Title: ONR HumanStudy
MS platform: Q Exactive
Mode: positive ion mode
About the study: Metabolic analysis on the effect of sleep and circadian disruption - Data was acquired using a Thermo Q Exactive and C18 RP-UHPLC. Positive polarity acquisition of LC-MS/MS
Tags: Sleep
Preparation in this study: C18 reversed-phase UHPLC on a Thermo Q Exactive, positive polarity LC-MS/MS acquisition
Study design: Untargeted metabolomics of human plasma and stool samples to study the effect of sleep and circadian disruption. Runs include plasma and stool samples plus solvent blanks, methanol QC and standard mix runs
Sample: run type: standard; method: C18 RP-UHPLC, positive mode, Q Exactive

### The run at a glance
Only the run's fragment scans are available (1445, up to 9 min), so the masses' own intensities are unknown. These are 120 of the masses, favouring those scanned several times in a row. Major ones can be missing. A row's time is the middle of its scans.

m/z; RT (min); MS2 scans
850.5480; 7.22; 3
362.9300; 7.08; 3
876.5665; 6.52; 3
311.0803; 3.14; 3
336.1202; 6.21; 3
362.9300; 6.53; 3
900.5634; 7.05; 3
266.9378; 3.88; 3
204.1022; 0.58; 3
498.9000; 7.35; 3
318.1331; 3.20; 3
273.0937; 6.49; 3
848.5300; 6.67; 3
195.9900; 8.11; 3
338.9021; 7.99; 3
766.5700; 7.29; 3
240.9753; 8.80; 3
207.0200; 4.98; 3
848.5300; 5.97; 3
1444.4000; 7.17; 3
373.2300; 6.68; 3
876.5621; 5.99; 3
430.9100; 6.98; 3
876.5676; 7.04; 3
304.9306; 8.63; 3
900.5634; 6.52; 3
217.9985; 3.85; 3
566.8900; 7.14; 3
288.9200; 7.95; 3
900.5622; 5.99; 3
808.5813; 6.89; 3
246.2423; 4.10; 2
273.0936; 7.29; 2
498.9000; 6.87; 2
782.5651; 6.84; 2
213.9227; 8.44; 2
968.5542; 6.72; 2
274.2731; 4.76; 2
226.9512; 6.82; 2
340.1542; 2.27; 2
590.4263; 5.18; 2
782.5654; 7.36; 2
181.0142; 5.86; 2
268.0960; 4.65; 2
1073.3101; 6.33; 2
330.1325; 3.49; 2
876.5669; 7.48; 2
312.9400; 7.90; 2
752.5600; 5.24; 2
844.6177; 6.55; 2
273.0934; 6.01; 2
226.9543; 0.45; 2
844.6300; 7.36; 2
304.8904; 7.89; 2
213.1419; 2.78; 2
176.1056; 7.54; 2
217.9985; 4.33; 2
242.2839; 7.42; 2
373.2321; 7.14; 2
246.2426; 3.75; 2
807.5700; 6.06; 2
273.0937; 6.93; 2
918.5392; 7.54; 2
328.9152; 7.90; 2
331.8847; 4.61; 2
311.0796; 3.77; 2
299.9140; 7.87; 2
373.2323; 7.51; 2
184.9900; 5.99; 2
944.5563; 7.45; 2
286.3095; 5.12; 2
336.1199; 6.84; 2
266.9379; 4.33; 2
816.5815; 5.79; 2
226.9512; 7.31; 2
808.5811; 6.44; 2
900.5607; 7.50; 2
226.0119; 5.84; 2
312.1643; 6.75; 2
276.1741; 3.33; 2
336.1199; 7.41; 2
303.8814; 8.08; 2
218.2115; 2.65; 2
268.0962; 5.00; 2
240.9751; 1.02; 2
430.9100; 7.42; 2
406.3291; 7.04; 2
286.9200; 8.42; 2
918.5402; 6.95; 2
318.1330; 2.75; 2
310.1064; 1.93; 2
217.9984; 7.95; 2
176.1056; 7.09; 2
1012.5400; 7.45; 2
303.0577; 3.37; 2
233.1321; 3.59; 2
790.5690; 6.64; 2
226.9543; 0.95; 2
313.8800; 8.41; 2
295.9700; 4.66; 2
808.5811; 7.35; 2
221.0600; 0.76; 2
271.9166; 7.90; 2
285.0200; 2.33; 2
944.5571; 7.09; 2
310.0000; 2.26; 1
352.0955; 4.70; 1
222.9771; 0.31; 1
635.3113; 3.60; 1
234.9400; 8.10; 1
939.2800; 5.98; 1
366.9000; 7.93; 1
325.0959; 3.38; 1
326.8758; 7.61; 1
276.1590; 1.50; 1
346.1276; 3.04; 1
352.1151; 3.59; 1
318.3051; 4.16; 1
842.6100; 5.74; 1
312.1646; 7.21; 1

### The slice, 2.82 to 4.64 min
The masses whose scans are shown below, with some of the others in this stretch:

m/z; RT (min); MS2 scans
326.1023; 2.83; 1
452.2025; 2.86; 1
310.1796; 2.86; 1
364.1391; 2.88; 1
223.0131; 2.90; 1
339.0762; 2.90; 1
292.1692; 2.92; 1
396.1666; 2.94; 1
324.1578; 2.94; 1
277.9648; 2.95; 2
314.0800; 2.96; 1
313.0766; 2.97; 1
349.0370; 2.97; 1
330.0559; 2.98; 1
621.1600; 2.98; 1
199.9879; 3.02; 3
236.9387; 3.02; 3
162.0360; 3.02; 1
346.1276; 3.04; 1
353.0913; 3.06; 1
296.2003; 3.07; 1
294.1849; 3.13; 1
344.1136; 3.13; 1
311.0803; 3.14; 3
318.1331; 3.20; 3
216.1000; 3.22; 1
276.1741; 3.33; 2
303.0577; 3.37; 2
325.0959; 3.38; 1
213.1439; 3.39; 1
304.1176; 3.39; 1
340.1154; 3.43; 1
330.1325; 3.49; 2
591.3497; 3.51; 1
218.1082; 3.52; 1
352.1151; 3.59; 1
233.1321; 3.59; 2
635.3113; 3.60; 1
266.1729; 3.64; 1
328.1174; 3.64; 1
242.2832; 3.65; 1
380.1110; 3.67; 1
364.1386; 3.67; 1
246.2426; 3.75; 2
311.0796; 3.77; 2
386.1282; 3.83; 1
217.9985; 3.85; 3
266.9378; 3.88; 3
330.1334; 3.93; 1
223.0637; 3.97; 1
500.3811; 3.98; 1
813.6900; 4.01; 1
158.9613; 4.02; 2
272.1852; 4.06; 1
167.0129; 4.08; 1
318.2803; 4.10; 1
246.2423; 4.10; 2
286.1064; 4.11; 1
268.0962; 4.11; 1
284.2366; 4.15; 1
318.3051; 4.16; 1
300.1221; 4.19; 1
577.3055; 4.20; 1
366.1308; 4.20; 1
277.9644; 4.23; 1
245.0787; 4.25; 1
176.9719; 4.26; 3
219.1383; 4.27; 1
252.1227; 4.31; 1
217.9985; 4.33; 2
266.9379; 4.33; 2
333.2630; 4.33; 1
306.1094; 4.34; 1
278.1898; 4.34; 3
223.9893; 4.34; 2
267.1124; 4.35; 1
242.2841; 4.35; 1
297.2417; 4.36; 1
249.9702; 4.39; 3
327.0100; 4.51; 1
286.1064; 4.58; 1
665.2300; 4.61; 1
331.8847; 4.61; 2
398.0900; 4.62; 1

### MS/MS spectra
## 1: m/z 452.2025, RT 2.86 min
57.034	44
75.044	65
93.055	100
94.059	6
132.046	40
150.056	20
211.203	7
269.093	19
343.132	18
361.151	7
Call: Tentative composition C21H30N3O8+. Another ion of the same compound would help confirm this.
Assigned peaks: 93.055 = C3H9O3+; 75.044 = C3H7O2+; 57.034 = C3H5O+

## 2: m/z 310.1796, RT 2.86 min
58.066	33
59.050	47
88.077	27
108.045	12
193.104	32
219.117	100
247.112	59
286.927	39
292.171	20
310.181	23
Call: Tentative composition C20H24NO2+.
Assigned peaks: 310.181 = C20H24NO2+ (precursor); 247.112 = C18H15O+; 219.117 = C17H15+; 108.045 = C6H6NO+; 88.077 = C4H10NO+; 59.050 = C3H7O+; 58.066 = C3H8N+

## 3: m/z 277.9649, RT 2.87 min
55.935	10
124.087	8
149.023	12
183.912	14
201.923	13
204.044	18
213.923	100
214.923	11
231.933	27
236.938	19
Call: Reads as inorganic or metal-containing ion.

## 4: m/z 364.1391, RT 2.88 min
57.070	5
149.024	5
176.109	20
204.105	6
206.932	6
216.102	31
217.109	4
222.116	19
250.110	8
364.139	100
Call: Tentative composition C18H22NO7+. This scan alone may not settle the call.

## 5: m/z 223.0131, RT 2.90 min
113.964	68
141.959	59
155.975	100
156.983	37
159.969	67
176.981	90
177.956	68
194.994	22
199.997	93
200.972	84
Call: Reads as inorganic or metal-containing ion.

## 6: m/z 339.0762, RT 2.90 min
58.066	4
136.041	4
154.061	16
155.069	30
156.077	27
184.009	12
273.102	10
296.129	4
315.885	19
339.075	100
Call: Likely formula C13H14N4O5S ([M+H]+, ion C13H15N4O5S+).
Ranked candidates for C13H14N4O5S [M+H]+: 0.48 COc1cc(NS(=O)(=O)c2ccc(NC=O)cc2)nc(OC)n1; 0.05 COc1cc(OC)nc(NS(=O)(=O)c2ccc(NC=O)cc2)n1 (in silico); 0.47 none of these
Assigned peaks: 339.075 = C13H15N4O5S+ (precursor); 156.077 = C6H10N3O2+; 155.069 = C6H9N3O2+•; 154.061 = C6H8N3O2+; 58.066 = C3H8N+

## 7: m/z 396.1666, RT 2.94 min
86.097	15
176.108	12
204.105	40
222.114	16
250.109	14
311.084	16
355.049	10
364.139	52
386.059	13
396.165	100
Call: Neutral losses: C6H10O4 to 250.109.

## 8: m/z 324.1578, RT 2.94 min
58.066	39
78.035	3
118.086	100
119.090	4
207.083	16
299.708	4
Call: Ranked ion formulas (unconfirmed): C20H22NO3+ 0.17.

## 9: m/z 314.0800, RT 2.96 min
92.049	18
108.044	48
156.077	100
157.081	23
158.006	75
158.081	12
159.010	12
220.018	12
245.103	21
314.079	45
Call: Ranked ion formulas (unconfirmed): C12H16N3O5S+ 0.29.

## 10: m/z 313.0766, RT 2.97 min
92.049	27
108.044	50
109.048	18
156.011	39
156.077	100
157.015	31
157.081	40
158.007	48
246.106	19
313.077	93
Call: Unassigned.

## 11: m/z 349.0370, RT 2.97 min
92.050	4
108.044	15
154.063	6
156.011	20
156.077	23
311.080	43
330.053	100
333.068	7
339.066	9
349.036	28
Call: Tentative composition C12H14KN4O4S+. Much of the strong signal is not assigned to this ion.

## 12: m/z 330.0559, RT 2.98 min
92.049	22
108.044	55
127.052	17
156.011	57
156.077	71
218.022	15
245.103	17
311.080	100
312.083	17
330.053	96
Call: No annotation.

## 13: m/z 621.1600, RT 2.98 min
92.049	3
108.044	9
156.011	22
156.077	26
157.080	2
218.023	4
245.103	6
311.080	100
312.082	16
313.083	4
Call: Unknown.

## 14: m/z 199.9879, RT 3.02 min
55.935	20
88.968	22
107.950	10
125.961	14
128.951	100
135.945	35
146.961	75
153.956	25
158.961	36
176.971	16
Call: Reads as inorganic or metal-containing ion.

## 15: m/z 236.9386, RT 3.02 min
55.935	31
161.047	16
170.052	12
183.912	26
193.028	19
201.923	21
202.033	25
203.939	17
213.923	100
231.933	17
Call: Reads as inorganic or metal-containing ion.

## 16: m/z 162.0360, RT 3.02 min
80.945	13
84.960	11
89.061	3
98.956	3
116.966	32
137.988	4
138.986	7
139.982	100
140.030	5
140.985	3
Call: Reads as inorganic or metal-containing ion.

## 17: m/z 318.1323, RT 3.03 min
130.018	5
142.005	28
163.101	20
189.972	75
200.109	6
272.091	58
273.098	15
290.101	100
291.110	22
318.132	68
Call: Likely formula C17H19NO5 ([M+H]+, ion C17H20NO5+). This scan alone may not settle the call.
Assigned peaks: 318.132 = C17H20NO5+ (precursor); 291.110 = C15H17NO5+•; 290.101 = C15H16NO5+; 272.091 = C15H14NO4+

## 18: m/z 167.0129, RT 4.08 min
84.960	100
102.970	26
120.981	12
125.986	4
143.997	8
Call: Reads as inorganic or metal-containing ion.

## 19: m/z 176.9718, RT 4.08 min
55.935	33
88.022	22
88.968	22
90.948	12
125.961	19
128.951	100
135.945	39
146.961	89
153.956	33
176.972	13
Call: Reads as inorganic or metal-containing ion.

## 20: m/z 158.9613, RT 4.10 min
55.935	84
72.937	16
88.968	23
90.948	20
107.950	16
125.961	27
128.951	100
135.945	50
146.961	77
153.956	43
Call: Reads as inorganic or metal-containing ion.

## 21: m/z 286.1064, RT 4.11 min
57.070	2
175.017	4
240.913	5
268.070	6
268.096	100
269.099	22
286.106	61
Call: [M+H]+ of C16H15NO4, probably Coumarin 343, O=C(O)c1cc2cc3c4c(c2oc1=O)CCCN4CCC3. Class: Coumarins and derivatives.
Ranked candidates for C16H15NO4 [M+H]+: 0.75 Coumarin 343, O=C(O)c1cc2cc3c4c(c2oc1=O)CCCN4CCC3; 0.25 none of these
Assigned peaks: 286.106 = C16H16NO4+ (precursor); 268.096 = C16H14NO3+

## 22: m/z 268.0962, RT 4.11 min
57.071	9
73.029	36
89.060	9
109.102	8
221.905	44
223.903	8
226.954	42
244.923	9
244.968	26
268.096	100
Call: Ion formula C16H14NO3+; adduct and structure open. This scan alone may not settle the call.

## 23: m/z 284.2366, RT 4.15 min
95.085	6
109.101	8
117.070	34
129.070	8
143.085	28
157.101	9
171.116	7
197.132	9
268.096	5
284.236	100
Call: Likely formula C20H29N ([M+H]+, ion C20H30N+).
Ranked candidates for C20H29N [M+H]+: 0.28 CN(C)CCC=C1c2ccccc2CCC2CCCCC12; 0.72 none of these
Assigned peaks: 284.236 = C20H30N+ (precursor); 197.132 = C15H17+; 171.116 = C13H15+; 157.101 = C12H13+; 143.085 = C11H11+; 129.070 = C10H9+; 117.070 = C9H9+; 109.101 = C8H13+; 95.085 = C7H11+

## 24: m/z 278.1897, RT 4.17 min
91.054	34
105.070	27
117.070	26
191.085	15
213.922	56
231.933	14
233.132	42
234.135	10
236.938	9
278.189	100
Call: Ion formula C20H24N+; adduct and structure open. Class: Dibenzocycloheptenes.
Assigned peaks: 278.189 = C20H24N+ (precursor); 233.132 = C18H17+; 191.085 = C15H11+; 117.070 = C9H9+; 105.070 = C8H9+; 91.054 = C7H7+

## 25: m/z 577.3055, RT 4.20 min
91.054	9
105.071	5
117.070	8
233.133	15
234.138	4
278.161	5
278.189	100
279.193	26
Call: Not annotated.

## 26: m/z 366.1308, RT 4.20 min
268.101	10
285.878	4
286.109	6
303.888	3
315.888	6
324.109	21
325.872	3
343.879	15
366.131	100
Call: Ion formula C19H21NNaO5+; adduct and structure open. Another ion of the same compound would help confirm this.

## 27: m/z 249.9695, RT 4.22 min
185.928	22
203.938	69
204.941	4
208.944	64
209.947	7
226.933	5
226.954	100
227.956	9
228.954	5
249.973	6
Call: Reads as inorganic or metal-containing ion.

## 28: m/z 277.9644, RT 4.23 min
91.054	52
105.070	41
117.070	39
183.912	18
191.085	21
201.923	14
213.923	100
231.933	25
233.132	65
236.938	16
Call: Reads as inorganic or metal-containing ion. This scan alone may not settle the call.

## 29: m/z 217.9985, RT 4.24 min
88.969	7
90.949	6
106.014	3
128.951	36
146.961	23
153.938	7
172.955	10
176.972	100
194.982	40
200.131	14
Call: Reads as inorganic or metal-containing ion.

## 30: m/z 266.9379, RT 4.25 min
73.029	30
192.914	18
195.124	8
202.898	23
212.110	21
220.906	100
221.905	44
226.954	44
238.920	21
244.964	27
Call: Reads as inorganic or metal-containing ion.

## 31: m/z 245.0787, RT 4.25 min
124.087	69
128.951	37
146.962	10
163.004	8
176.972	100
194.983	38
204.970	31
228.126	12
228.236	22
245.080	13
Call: Tentative composition C12H14NaO4+. Another ion of the same compound would help confirm this. Much of the strong signal is not assigned to this ion.

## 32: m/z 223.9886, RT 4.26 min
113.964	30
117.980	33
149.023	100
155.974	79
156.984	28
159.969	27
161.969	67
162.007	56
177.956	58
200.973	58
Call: Reads as inorganic or metal-containing ion.

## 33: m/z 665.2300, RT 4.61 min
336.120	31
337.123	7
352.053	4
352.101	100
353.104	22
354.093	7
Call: Ranked ion formulas (unconfirmed): C32H38N2NaO12+ 0.34.

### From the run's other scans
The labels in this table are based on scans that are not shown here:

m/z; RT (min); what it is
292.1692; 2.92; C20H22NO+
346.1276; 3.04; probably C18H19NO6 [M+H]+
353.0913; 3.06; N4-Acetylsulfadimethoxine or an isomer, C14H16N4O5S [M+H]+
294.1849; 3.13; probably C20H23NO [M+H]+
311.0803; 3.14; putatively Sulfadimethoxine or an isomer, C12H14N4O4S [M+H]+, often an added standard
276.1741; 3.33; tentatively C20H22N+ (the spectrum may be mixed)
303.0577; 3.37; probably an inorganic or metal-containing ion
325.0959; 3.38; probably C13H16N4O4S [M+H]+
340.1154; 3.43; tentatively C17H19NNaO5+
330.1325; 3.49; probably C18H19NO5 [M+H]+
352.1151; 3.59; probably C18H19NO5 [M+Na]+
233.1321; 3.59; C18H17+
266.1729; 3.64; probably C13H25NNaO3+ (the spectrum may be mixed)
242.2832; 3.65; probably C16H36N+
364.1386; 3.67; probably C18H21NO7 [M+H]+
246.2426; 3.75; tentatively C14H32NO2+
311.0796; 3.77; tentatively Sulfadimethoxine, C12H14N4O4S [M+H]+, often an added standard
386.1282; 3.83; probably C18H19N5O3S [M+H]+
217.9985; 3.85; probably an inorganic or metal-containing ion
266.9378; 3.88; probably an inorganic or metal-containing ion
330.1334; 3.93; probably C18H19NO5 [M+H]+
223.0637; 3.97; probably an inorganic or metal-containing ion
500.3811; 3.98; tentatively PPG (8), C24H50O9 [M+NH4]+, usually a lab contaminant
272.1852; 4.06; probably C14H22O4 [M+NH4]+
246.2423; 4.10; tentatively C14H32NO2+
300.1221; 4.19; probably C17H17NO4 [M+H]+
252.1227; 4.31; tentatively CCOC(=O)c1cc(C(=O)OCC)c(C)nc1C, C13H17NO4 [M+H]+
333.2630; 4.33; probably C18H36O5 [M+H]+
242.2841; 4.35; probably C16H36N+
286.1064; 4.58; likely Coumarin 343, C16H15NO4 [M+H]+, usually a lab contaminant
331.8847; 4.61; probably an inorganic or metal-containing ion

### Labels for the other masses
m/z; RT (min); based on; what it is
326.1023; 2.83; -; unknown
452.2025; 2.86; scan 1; tentatively C21H30N3O8+
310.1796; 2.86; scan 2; tentatively C20H24NO2+
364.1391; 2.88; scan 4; tentatively C18H22NO7+
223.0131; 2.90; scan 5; probably an inorganic or metal-containing ion
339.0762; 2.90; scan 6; probably C13H14N4O5S [M+H]+
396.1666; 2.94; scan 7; unknown
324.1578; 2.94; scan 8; unknown
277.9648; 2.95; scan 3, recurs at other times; probably an inorganic or metal-containing ion (perhaps background, or a peak's tail)
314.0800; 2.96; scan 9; unknown
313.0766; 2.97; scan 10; unknown
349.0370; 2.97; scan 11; tentatively C12H14KN4O4S+ (the spectrum may be mixed)
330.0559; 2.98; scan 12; unknown
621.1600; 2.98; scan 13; unknown
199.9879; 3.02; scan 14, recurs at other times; probably an inorganic or metal-containing ion (perhaps background, or a peak's tail)
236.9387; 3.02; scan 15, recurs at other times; probably an inorganic or metal-containing ion (perhaps background, or a peak's tail)
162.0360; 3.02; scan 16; probably an inorganic or metal-containing ion
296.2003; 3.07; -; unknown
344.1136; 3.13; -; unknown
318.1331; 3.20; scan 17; probably C17H19NO5 [M+H]+
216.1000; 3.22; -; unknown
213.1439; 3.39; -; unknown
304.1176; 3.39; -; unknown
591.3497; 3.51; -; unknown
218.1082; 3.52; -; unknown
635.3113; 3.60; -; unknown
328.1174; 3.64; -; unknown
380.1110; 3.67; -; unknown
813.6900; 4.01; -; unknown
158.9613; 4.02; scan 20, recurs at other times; probably an inorganic or metal-containing ion (perhaps background, or a peak's tail)
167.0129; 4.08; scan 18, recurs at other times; probably an inorganic or metal-containing ion (perhaps background, or a peak's tail)
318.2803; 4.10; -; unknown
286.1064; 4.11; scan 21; likely Coumarin 343, C16H15NO4 [M+H]+, usually a lab contaminant
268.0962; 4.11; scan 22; probably C16H14NO3+
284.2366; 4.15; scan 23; probably C20H29N [M+H]+
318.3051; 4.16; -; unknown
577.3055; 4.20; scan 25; unknown
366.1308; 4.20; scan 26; probably C19H21NNaO5+
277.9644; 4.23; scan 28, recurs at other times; probably an inorganic or metal-containing ion (perhaps background, or a peak's tail)
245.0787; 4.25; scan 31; tentatively C12H14NaO4+ (the spectrum may be mixed)
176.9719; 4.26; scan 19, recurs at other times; probably an inorganic or metal-containing ion (perhaps background, or a peak's tail)
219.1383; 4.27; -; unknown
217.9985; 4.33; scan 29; probably an inorganic or metal-containing ion
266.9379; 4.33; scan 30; probably an inorganic or metal-containing ion
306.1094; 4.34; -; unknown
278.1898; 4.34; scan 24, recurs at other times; C20H24N+ (perhaps background, or a peak's tail)
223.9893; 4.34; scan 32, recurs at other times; probably an inorganic or metal-containing ion (perhaps background, or a peak's tail)
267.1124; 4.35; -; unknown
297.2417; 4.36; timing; probably [M+H-2H2O]+ of the molecule that gives 333.2630 (C18H36O5)
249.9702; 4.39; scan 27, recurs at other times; probably an inorganic or metal-containing ion (perhaps background, or a peak's tail)
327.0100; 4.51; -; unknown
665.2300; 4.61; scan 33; unknown
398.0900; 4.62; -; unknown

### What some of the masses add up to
- At 4.33 min, 2 masses probably come from one molecule, C18H36O5: 333.2630 [M+H]+ and 297.2417 [M+H-2H2O]+.